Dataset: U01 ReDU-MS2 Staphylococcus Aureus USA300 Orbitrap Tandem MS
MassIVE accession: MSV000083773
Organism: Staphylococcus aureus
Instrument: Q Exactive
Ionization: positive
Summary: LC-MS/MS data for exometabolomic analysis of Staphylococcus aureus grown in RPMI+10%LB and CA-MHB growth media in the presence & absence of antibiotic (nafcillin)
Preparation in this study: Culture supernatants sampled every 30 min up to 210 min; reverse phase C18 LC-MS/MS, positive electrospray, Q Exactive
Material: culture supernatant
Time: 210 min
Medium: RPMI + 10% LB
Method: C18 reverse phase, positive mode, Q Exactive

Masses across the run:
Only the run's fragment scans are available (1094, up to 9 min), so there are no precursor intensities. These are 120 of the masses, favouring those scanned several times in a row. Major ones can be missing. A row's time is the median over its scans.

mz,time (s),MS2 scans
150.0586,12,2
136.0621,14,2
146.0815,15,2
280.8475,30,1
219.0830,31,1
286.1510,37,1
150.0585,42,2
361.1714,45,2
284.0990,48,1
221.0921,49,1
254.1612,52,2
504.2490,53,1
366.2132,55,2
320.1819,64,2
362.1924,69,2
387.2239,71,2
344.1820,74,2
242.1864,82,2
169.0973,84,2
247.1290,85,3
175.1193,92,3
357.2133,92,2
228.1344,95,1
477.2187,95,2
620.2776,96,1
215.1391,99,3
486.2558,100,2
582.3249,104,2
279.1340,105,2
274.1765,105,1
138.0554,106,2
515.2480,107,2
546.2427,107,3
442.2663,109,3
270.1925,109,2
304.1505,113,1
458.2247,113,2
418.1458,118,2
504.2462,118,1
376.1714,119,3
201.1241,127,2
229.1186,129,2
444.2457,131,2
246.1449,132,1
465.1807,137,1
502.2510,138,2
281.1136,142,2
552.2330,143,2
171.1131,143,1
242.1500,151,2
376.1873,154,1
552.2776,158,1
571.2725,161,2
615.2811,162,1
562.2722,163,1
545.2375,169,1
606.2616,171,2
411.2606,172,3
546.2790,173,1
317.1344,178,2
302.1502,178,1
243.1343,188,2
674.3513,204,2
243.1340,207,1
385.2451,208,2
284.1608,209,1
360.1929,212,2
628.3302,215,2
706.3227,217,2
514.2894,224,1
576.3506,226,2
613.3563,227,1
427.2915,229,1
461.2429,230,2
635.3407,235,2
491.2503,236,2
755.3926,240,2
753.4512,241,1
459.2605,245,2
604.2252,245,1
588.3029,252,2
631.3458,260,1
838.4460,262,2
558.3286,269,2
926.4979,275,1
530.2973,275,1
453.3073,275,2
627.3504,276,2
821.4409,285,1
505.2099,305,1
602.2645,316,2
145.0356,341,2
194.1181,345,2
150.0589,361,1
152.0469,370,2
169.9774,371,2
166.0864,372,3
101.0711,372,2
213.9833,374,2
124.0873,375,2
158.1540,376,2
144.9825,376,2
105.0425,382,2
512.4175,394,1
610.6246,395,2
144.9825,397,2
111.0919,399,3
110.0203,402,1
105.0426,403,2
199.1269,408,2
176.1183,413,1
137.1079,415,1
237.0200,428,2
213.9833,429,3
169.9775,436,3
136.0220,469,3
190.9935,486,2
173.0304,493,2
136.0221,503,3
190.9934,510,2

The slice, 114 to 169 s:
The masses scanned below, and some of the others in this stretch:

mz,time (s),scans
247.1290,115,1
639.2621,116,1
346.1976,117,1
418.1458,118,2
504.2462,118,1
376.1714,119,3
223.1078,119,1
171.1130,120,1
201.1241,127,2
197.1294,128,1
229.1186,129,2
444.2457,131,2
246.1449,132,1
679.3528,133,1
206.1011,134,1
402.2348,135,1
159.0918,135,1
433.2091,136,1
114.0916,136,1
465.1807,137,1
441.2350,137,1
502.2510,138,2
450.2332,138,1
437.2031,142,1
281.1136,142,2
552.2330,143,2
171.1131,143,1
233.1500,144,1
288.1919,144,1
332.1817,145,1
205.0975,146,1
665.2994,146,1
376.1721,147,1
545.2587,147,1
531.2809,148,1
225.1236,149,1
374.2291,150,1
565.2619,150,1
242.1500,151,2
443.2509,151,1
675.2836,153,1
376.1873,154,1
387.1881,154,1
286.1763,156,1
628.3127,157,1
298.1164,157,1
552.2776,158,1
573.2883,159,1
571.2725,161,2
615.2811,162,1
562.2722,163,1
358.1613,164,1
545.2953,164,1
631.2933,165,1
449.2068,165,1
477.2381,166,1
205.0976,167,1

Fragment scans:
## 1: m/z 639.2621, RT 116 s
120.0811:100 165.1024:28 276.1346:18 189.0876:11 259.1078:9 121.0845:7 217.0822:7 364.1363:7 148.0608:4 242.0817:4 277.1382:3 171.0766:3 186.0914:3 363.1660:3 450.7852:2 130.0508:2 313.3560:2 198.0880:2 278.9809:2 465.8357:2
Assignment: [M+H]+ of C27H38N6O12; a weak lead is NC(=O)CCC(NC(=O)C(N)Cc1ccccc1)C(=O)NC(CO)C(=O)NC(CCC(=O)O)C(=O)NC(CCC(=O)O)C(=O)O or something close to it. Estimated probability 0.67. Likely class: Carboxylic acids and derivatives.
Assigned peaks: m/z 364.1363 C13H22N3O9+ | m/z 276.1346 C14H18N3O3+ | m/z 259.1078 C14H15N2O3+ | m/z 217.0822 C8H13N2O5+ | m/z 189.0876 C7H13N2O4+ | m/z 165.1024 C9H13N2O+ | m/z 120.0811 C8H10N+

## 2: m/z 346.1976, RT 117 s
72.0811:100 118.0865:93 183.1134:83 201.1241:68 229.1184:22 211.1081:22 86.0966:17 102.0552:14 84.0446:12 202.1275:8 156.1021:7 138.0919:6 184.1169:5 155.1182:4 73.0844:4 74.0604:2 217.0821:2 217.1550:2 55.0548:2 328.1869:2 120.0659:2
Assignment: [M+H]+ of C15H27N3O6; a weak lead is Glu-Val-Val, CC(C)C(NC(=O)C(NC(=O)C(N)CCC(=O)O)C(C)C)C(=O)O or something close to it. Estimated probability 0.61. Likely class: Polypeptides.
Assigned peaks: m/z 229.1184 C10H17N2O4+ | m/z 211.1081 C10H15N2O3+ | m/z 201.1241 C9H17N2O3+ | m/z 183.1134 C9H15N2O2+ | m/z 156.1021 C8H14NO2+ | m/z 155.1182 C8H15N2O+ | m/z 138.0919 C8H12NO+ | m/z 118.0865 C5H12NO2+ | m/z 102.0552 C4H8NO2+ | m/z 86.0966 C5H12N+ | m/z 84.0446 C4H6NO+ | m/z 72.0811 C4H10N+

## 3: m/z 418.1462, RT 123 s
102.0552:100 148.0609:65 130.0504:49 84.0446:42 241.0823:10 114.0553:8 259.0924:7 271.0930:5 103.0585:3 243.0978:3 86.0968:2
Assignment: Ion C16H24N3O10+, likely [M+H]+ of C16H23N3O10; structure open. Estimated probability 0.80.
Assigned peaks: m/z 271.0930 C11H15N2O6+ | m/z 259.0924 C10H15N2O6+ | m/z 241.0823 C10H13N2O5+ | m/z 148.0609 C5H10NO4+ | m/z 130.0504 C5H8NO3+ | m/z 114.0553 C5H8NO2+ | m/z 102.0552 C4H8NO2+ | m/z 84.0446 C4H6NO+

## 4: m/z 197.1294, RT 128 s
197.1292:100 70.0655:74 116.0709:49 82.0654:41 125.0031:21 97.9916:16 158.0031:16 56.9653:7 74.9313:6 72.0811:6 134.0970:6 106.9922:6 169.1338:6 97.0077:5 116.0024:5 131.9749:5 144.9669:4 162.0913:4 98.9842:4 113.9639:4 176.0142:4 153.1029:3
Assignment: Ion formula probably C10H17N2O2+. The call may need more than this one scan. Estimated probability 0.64.
Assigned peaks: m/z 197.1292 C10H17N2O2+ precursor | m/z 169.1338 C9H17N2O+ (CO lost) | m/z 162.0913 C10H12NO+ (H2O + NH3 lost) | m/z 153.1029 C8H13N2O+ (C2H4O lost) | m/z 134.0970 C9H12N+ (CH5NO2 lost) | m/z 116.0709 C5H10NO2+ (C5H7N lost) | m/z 82.0654 C5H8N+ | m/z 72.0811 C4H10N+ | m/z 70.0655 C4H8N+

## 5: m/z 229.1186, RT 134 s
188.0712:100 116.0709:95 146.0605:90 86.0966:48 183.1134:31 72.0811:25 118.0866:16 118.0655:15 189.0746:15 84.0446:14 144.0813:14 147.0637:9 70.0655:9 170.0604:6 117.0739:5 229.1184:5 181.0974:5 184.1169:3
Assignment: Ion formula probably C10H17N2O4+. Estimated probability 0.81. Likely class: Carboxylic acids and derivatives. Possibly formed in the source.
Assigned peaks: m/z 229.1184 C10H17N2O4+ precursor | m/z 183.1134 C9H15N2O2+ (CH2O2 lost) | m/z 181.0974 C9H13N2O2+ (CH4O2 lost) | m/z 146.0605 C9H8NO+ | m/z 118.0866 C5H12NO2+ | m/z 118.0655 C8H8N+ | m/z 116.0709 C5H10NO2+ | m/z 86.0966 C5H12N+ | m/z 84.0446 C4H6NO+ | m/z 72.0811 C4H10N+ | m/z 70.0655 C4H8N+

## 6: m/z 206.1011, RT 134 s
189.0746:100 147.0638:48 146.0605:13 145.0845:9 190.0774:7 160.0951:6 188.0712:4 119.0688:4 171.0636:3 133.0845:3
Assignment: Reads as magnesium adduct ion (MgC8H17NO2Na+). Estimated probability 0.74.

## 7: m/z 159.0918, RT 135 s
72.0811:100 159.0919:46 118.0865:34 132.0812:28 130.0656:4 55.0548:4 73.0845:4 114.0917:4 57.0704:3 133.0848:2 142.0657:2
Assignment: Ion formula C10H11N2+; adduct and structure open.

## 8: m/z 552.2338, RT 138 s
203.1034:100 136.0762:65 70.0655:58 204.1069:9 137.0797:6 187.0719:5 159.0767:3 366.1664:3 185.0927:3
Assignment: [M+H]+ of C24H33N5O10; a weak lead is CC(NC(=O)C(N)CC(=O)O)C(=O)NC(Cc1ccc(O)cc1)C(=O)N1CCCC1C(=O)NC(CO)C(=O)O or something close to it. Estimated probability 0.52. Likely class: Polypeptides.
Assigned peaks: m/z 203.1034 C8H15N2O4+ | m/z 187.0719 C7H11N2O4+ | m/z 136.0762 C8H10NO+ | m/z 70.0655 C4H8N+
Structure candidates for C24H33N5O10 [M+H]+, most likely first: CC(NC(=O)C(N)CC(=O)O)C(=O)NC(Cc1ccc(O)cc1)C(=O)N1CCCC1C(=O)NC(CO)C(=O)O (0.24) | NCC(=O)NC(CCC(=O)O)C(=O)NC(Cc1ccc(O)cc1)C(=O)N1CCCC1C(=O)NC(CO)C(=O)O (in silico) (0.03) | other (0.73)

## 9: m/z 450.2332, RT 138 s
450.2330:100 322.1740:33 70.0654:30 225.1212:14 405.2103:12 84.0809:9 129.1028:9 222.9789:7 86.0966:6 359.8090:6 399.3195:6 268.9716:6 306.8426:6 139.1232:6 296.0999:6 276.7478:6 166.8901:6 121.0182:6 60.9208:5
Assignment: Ion formula probably C19H33N5NaO6+. Estimated probability 0.58.
Assigned peaks: m/z 450.2330 C19H33N5NaO6+ precursor | m/z 405.2103 C18H30N4NaO5+ (CH3NO lost) | m/z 296.0999 C11H14N5O5+ | m/z 225.1212 C9H18N2NaO3+ | m/z 139.1232 C8H15N2+ | m/z 129.1028 C6H13N2O+ | m/z 86.0966 C5H12N+ | m/z 84.0809 C5H10N+ | m/z 70.0654 C4H8N+

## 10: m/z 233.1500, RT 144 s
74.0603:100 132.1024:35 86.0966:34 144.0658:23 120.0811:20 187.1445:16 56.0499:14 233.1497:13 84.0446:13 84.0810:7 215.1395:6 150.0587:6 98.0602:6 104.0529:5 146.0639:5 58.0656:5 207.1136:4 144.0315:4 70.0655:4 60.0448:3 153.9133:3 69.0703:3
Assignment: Ion C10H21N2O4+, likely [M+H]+ of C10H20N2O4; structure open. Estimated probability 0.95. Likely class: Carboxylic acids and derivatives.
Assigned peaks: m/z 233.1497 C10H21N2O4+ precursor | m/z 215.1395 C10H19N2O3+ (H2O lost) | m/z 187.1445 C9H19N2O2+ (CH2O2 lost) | m/z 144.0658 C6H10NO3+ (C4H11NO lost) | m/z 132.1024 C6H14NO2+ | m/z 120.0811 C8H10N+ | m/z 98.0602 C5H8NO+ | m/z 86.0966 C5H12N+ | m/z 84.0810 C5H10N+ | m/z 84.0446 C4H6NO+ | m/z 74.0603 C3H8NO+ | m/z 58.0656 C3H8N+ | m/z 56.0499 C3H6N+

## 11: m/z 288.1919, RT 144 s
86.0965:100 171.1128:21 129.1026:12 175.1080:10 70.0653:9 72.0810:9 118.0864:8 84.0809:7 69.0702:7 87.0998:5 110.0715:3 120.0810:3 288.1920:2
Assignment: [M+H]+ of C13H25N3O4; a weak lead is Ile-Gly-Val, CCC(C)C(N)C(=O)NCC(=O)NC(C(=O)O)C(C)C or something close to it. Estimated probability 0.52. Likely class: Polypeptides.
Assigned peaks: m/z 288.1920 C13H26N3O4+ precursor | m/z 175.1080 C7H15N2O3+ | m/z 171.1128 C8H15N2O2+ | m/z 129.1026 C6H13N2O+ | m/z 118.0864 C5H12NO2+ | m/z 86.0965 C5H12N+ | m/z 84.0809 C5H10N+ | m/z 72.0810 C4H10N+ | m/z 70.0653 C4H8N+ | m/z 69.0702 C5H9+
Structure candidates for C13H25N3O4 [M+H]+, most likely first: Ile-Gly-Val, CCC(C)C(N)C(=O)NCC(=O)NC(C(=O)O)C(C)C (0.34) | Leu-Gly-Val, CC(C)CC(N)C(=O)NCC(=O)NC(C(=O)O)C(C)C (0.06) | other (0.60)

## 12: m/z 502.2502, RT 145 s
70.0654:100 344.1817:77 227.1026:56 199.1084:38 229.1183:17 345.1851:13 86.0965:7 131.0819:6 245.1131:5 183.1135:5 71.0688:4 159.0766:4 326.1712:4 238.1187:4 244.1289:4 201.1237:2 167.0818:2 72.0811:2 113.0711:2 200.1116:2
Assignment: Ion C21H36N5O9+, likely [M+H]+ of C21H35N5O9; structure open. Estimated probability 0.78. Likely class: Polypeptides.
Assigned peaks: m/z 344.1817 C15H26N3O6+ | m/z 326.1712 C15H24N3O5+ | m/z 245.1131 C10H17N2O5+ | m/z 229.1183 C10H17N2O4+ | m/z 227.1026 C10H15N2O4+ | m/z 199.1084 C9H15N2O3+ | m/z 183.1135 C9H15N2O2+ | m/z 159.0766 C6H11N2O3+ | m/z 131.0819 C5H11N2O2+ | m/z 86.0965 C5H12N+ | m/z 70.0654 C4H8N+

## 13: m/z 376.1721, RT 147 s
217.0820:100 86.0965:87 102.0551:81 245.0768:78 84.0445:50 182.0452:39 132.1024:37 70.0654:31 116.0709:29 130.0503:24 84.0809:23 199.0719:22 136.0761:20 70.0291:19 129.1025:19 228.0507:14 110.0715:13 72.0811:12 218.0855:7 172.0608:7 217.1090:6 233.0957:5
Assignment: Ion C15H26N3O8+, likely [M+H]+ of C15H25N3O8; structure open. Estimated probability 0.99.
Assigned peaks: m/z 245.0768 C9H13N2O6+ | m/z 228.0507 C9H10NO6+ | m/z 217.0820 C8H13N2O5+ | m/z 199.0719 C8H11N2O4+ | m/z 182.0452 C8H8NO4+ | m/z 172.0608 C7H10NO4+ | m/z 136.0761 C8H10NO+ | m/z 132.1024 C6H14NO2+ | m/z 130.0503 C5H8NO3+ | m/z 129.1025 C6H13N2O+ | m/z 116.0709 C5H10NO2+ | m/z 110.0715 C5H8N3+ | m/z 102.0551 C4H8NO2+ | m/z 86.0965 C5H12N+ | m/z 84.0809 C5H10N+ | m/z 84.0445 C4H6NO+ | m/z 72.0811 C4H10N+ | m/z 70.0654 C4H8N+ | m/z 70.0291 C3H4NO+
Structure candidates for C15H25N3O8 [M+H]+, most likely first: Asp-Glu-Ile, CCC(C)C(NC(=O)C(CCC(=O)O)NC(=O)C(N)CC(=O)O)C(=O)O (0.09) | Asp-Glu-Leu, CC(C)CC(NC(=O)C(CCC(=O)O)NC(=O)C(N)CC(=O)O)C(=O)O (0.08) | other (0.83)

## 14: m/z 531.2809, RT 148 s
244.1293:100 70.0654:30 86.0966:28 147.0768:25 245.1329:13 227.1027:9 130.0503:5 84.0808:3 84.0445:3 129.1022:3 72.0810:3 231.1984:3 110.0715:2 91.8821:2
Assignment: Fragments with one fitting formula: 147.0768 C5H11N2O3+, 86.0966 C5H12N+, 70.0654 C4H8N+. Formula: undetermined. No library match.

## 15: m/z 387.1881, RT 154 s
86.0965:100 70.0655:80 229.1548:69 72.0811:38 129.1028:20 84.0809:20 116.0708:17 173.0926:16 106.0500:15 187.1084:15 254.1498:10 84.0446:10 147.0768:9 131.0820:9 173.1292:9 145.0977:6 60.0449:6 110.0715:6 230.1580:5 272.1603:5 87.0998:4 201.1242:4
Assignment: Ion formula probably C16H27N4O7+. Estimated probability 0.67.
Assigned peaks: m/z 272.1603 C12H22N3O4+ | m/z 254.1498 C12H20N3O3+ | m/z 229.1548 C11H21N2O3+ | m/z 187.1084 C8H15N2O3+ | m/z 173.1292 C8H17N2O2+ | m/z 173.0926 C7H13N2O3+ | m/z 147.0768 C5H11N2O3+ | m/z 145.0977 C6H13N2O2+ | m/z 131.0820 C5H11N2O2+ | m/z 129.1028 C6H13N2O+ | m/z 116.0708 C5H10NO2+ | m/z 110.0715 C5H8N3+ | m/z 106.0500 C3H8NO3+ | m/z 86.0965 C5H12N+ | m/z 84.0809 C5H10N+ | m/z 84.0446 C4H6NO+ | m/z 72.0811 C4H10N+ | m/z 70.0655 C4H8N+ | m/z 60.0449 C2H6NO+

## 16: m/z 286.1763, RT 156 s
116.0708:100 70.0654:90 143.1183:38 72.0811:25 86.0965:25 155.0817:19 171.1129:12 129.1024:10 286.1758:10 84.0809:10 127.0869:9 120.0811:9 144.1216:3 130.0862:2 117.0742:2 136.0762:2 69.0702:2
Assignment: [M+H]+ of C13H23N3O4; a weak lead is Ala-Val-Pro, CC(N)C(=O)NC(C(=O)N1CCCC1C(=O)O)C(C)C or something close to it. Estimated probability 0.52. Likely class: Carboxylic acids and derivatives.
Assigned peaks: m/z 286.1758 C13H24N3O4+ precursor | m/z 171.1129 C8H15N2O2+ | m/z 155.0817 C7H11N2O2+ | m/z 143.1183 C7H15N2O+ | m/z 129.1024 C6H13N2O+ | m/z 127.0869 C6H11N2O+ | m/z 120.0811 C8H10N+ | m/z 116.0708 C5H10NO2+ | m/z 86.0965 C5H12N+ | m/z 84.0809 C5H10N+ | m/z 72.0811 C4H10N+ | m/z 70.0654 C4H8N+
Structure candidates for C13H23N3O4 [M+H]+, most likely first: Ala-Val-Pro, CC(N)C(=O)NC(C(=O)N1CCCC1C(=O)O)C(C)C (0.31) | Val-Ala-Pro, CC(NC(=O)C(N)C(C)C)C(=O)N1CCCC1C(=O)O (0.04) | CC(C)CC(N)C(=O)NCC(=O)N1CCCC1C(=O)O (0.04) | other (0.61)

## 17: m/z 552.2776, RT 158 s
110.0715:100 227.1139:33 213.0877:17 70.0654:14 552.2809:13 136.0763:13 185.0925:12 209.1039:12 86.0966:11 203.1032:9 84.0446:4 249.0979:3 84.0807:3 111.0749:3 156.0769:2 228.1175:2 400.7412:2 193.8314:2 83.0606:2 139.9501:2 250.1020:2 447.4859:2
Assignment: Ion formula probably C24H38N7O8+. Estimated probability 0.81. Likely class: Polypeptides. A better scan would help confirm this.
Assigned peaks: m/z 552.2809 C24H38N7O8+ precursor | m/z 213.0877 C9H13N2O4+ | m/z 209.1039 C9H13N4O2+ | m/z 203.1032 C8H15N2O4+ | m/z 185.0925 C8H13N2O3+ | m/z 136.0763 C8H10NO+ | m/z 110.0715 C5H8N3+ | m/z 86.0966 C5H12N+ | m/z 70.0654 C4H8N+

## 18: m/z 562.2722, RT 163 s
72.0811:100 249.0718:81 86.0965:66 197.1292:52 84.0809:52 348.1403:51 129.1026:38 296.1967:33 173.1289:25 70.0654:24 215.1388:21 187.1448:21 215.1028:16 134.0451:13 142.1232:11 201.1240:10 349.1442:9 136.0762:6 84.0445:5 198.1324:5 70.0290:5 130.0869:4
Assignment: Ion C23H40N5O11+, likely [M+H]+ of C23H39N5O11; structure open. Estimated probability 0.96. Likely class: Carboxylic acids and derivatives.
Assigned peaks: m/z 348.1403 C13H22N3O8+ | m/z 296.1967 C15H26N3O3+ | m/z 249.0718 C8H13N2O7+ | m/z 215.1388 C10H19N2O3+ | m/z 215.1028 C9H15N2O4+ | m/z 201.1240 C9H17N2O3+ | m/z 197.1292 C10H17N2O2+ | m/z 187.1448 C9H19N2O2+ | m/z 173.1289 C8H17N2O2+ | m/z 142.1232 C8H16NO+ | m/z 136.0762 C8H10NO+ | m/z 134.0451 C4H8NO4+ | m/z 130.0869 C6H12NO2+ | m/z 129.1026 C6H13N2O+ | m/z 86.0965 C5H12N+ | m/z 84.0809 C5H10N+ | m/z 84.0445 C4H6NO+ | m/z 72.0811 C4H10N+ | m/z 70.0654 C4H8N+ | m/z 70.0290 C3H4NO+
Structure candidates for C23H39N5O11 [M+H]+, most likely first: CCC(C)C(N)C(=O)NC(C(=O)NC(C(=O)NC(CC(=O)O)C(=O)NC(CC(=O)O)C(=O)O)C(C)C)C(C)O (in silico) (0.17) | other (0.83)

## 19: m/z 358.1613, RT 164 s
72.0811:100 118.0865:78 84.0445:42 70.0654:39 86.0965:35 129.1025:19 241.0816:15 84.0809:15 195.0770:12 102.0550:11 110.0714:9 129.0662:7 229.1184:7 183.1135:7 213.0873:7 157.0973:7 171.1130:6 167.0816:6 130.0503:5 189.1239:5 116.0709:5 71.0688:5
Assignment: Ion formula C15H24N3O7+; adduct and structure open. Estimated probability 1.00.
Assigned peaks: m/z 241.0816 C10H13N2O5+ | m/z 229.1184 C10H17N2O4+ | m/z 213.0873 C9H13N2O4+ | m/z 195.0770 C9H11N2O3+ | m/z 189.1239 C8H17N2O3+ | m/z 183.1135 C9H15N2O2+ | m/z 171.1130 C8H15N2O2+ | m/z 167.0816 C8H11N2O2+ | m/z 157.0973 C7H13N2O2+ | m/z 130.0503 C5H8NO3+ | m/z 129.1025 C6H13N2O+ | m/z 129.0662 C5H9N2O2+ | m/z 118.0865 C5H12NO2+ | m/z 116.0709 C5H10NO2+ | m/z 110.0714 C5H8N3+ | m/z 102.0550 C4H8NO2+ | m/z 86.0965 C5H12N+ | m/z 84.0809 C5H10N+ | m/z 84.0445 C4H6NO+ | m/z 72.0811 C4H10N+ | m/z 70.0654 C4H8N+

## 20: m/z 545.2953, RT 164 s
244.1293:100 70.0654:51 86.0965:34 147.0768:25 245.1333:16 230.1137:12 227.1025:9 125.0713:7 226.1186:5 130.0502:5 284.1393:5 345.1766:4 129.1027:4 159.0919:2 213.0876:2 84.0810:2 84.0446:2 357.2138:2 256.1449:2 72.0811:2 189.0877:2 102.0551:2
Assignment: Ion C23H41N6O9+, likely [M+H]+ of C23H40N6O9; structure open. Estimated probability 0.95. Likely class: Polypeptides.
Assigned peaks: m/z 345.1766 C14H25N4O6+ | m/z 284.1393 C16H18N3O2+ | m/z 244.1293 C10H18N3O4+ | m/z 230.1137 C9H16N3O4+ | m/z 227.1025 C10H15N2O4+ | m/z 226.1186 C10H16N3O3+ | m/z 147.0768 C5H11N2O3+ | m/z 130.0502 C5H8NO3+ | m/z 129.1027 C6H13N2O+ | m/z 125.0713 C6H9N2O+ | m/z 86.0965 C5H12N+ | m/z 70.0654 C4H8N+

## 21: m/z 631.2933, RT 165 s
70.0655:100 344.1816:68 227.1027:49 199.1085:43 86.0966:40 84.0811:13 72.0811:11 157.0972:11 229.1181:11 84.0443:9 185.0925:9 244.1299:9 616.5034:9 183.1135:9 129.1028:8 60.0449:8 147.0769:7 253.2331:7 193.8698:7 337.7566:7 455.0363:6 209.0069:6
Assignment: Ion C26H43N6O12+, likely [M+H]+ of C26H42N6O12; structure open. Estimated probability 0.97. Likely class: Polypeptides.
Assigned peaks: m/z 344.1816 C15H26N3O6+ | m/z 244.1299 C10H18N3O4+ | m/z 229.1181 C10H17N2O4+ | m/z 227.1027 C10H15N2O4+ | m/z 199.1085 C9H15N2O3+ | m/z 185.0925 C8H13N2O3+ | m/z 183.1135 C9H15N2O2+ | m/z 157.0972 C7H13N2O2+ | m/z 147.0769 C5H11N2O3+ | m/z 129.1028 C6H13N2O+ | m/z 86.0966 C5H12N+ | m/z 84.0811 C5H10N+ | m/z 84.0443 C4H6NO+ | m/z 72.0811 C4H10N+ | m/z 70.0655 C4H8N+ | m/z 60.0449 C2H6NO+

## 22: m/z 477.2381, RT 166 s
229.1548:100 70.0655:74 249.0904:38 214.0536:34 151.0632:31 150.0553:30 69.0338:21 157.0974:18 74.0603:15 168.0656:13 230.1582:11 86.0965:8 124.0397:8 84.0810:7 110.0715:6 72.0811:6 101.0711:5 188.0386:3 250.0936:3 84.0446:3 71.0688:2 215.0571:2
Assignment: Ion formula C20H37N4O7S+; adduct and structure open. Estimated probability 0.97. Likely class: Polypeptides.
Assigned peaks: m/z 229.1548 C11H21N2O3+ | m/z 214.0536 C9H12NO3S+ | m/z 168.0656 C8H10NO3+ | m/z 157.0974 C7H13N2O2+ | m/z 151.0632 C8H9NO2+• | m/z 150.0553 C8H8NO2+ | m/z 124.0397 C6H6NO2+ | m/z 110.0715 C5H8N3+ | m/z 101.0711 C4H9N2O+ | m/z 86.0965 C5H12N+ | m/z 84.0810 C5H10N+ | m/z 74.0603 C3H8NO+ | m/z 72.0811 C4H10N+ | m/z 70.0655 C4H8N+ | m/z 69.0338 C4H5O+

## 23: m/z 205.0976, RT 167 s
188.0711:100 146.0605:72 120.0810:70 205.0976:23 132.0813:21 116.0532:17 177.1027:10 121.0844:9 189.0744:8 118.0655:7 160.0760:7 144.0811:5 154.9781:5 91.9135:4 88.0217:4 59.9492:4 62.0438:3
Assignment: Ion formula C11H13N2O2+; adduct and structure open. Estimated probability 1.00.
Assigned peaks: m/z 205.0976 C11H13N2O2+ precursor | m/z 188.0711 C11H10NO2+ (NH3 lost) | m/z 177.1027 C10H13N2O+ (CO lost) | m/z 160.0760 C10H10NO+ (CH3NO lost) | m/z 146.0605 C9H8NO+ (C2H5NO lost) | m/z 144.0811 C10H10N+ (CH3NO2 lost) | m/z 132.0813 C9H10N+ (C2H3NO2 lost) | m/z 120.0810 C8H10N+ (C3H3NO2 lost) | m/z 118.0655 C8H8N+ (C3H5NO2 lost)
Structure candidates for C11H12N2O2 [M+H]+, most likely first: O=C1CNC(=O)C(Cc2ccccc2)N1 (0.25) | other (0.75)

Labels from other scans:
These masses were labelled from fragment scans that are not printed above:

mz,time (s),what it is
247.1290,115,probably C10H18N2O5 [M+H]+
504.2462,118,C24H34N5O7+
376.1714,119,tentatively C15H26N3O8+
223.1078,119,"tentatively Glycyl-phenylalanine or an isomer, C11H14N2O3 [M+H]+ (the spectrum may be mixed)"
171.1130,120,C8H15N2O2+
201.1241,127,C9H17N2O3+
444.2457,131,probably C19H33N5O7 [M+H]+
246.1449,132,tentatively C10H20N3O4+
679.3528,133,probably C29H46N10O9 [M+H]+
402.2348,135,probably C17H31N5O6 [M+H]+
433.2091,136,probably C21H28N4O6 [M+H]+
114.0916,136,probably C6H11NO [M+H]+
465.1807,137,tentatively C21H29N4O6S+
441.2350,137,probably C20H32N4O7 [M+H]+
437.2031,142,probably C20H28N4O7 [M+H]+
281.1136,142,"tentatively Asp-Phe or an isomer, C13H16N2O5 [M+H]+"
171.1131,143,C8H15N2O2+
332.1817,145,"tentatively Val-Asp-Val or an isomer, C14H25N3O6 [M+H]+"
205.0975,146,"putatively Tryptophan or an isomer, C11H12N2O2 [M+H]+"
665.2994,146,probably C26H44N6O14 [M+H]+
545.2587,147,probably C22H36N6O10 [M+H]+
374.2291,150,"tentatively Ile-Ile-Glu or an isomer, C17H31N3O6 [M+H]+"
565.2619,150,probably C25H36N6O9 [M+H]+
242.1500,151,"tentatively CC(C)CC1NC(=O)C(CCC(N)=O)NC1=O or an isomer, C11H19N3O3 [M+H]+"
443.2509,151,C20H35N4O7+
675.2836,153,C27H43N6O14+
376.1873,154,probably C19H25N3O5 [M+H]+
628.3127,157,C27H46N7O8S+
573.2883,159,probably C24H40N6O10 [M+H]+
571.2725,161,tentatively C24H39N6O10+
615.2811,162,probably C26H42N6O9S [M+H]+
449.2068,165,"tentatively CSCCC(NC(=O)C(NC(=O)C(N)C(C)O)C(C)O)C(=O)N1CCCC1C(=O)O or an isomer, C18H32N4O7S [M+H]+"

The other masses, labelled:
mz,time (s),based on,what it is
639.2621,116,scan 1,"tentatively NC(=O)CCC(NC(=O)C(N)Cc1ccccc1)C(=O)NC(CO)C(=O)NC(CCC(=O)O)C(=O)NC(CCC(=O)O)C(=O)O or an isomer, C27H38N6O12 [M+H]+"
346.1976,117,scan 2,"tentatively Glu-Val-Val or an isomer, C15H27N3O6 [M+H]+"
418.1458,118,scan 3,probably C16H23N3O10 [M+H]+
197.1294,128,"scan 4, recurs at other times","tentatively C10H17N2O2+ (perhaps background, or a peak's tail)"
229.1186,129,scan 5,tentatively C10H17N2O4+
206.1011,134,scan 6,probably a magnesium adduct ion
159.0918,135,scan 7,probably C10H11N2+
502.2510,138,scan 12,probably C21H35N5O9 [M+H]+
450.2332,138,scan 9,tentatively C19H33N5NaO6+
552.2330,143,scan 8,"tentatively CC(NC(=O)C(N)CC(=O)O)C(=O)NC(Cc1ccc(O)cc1)C(=O)N1CCCC1C(=O)NC(CO)C(=O)O or an isomer, C24H33N5O10 [M+H]+"
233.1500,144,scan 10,probably C10H20N2O4 [M+H]+
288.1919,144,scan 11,"tentatively Ile-Gly-Val or an isomer, C13H25N3O4 [M+H]+"
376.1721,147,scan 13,probably C15H25N3O8 [M+H]+
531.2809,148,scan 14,not assigned
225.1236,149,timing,probably [M+H-NH3]+ of the molecule that gives 242.1500 (tentatively CC(C)CC1NC(=O)C(CCC(N)=O)NC1=O or an isomer)
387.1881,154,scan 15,tentatively C16H27N4O7+
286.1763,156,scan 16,"tentatively Ala-Val-Pro or an isomer, C13H23N3O4 [M+H]+"
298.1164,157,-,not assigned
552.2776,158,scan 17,tentatively C24H38N7O8+
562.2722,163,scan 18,probably C23H39N5O11 [M+H]+
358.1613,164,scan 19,C15H24N3O7+
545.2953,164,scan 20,probably C23H40N6O9 [M+H]+
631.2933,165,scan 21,probably C26H42N6O12 [M+H]+
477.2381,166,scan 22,C20H37N4O7S+
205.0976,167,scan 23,C11H13N2O2+

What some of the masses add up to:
- At 151 s, 2 masses probably come from one molecule, tentatively CC(C)CC1NC(=O)C(CCC(N)=O)NC1=O or an isomer (C11H19N3O3): 242.1500 [M+H]+ and 225.1236 [M+H-NH3]+.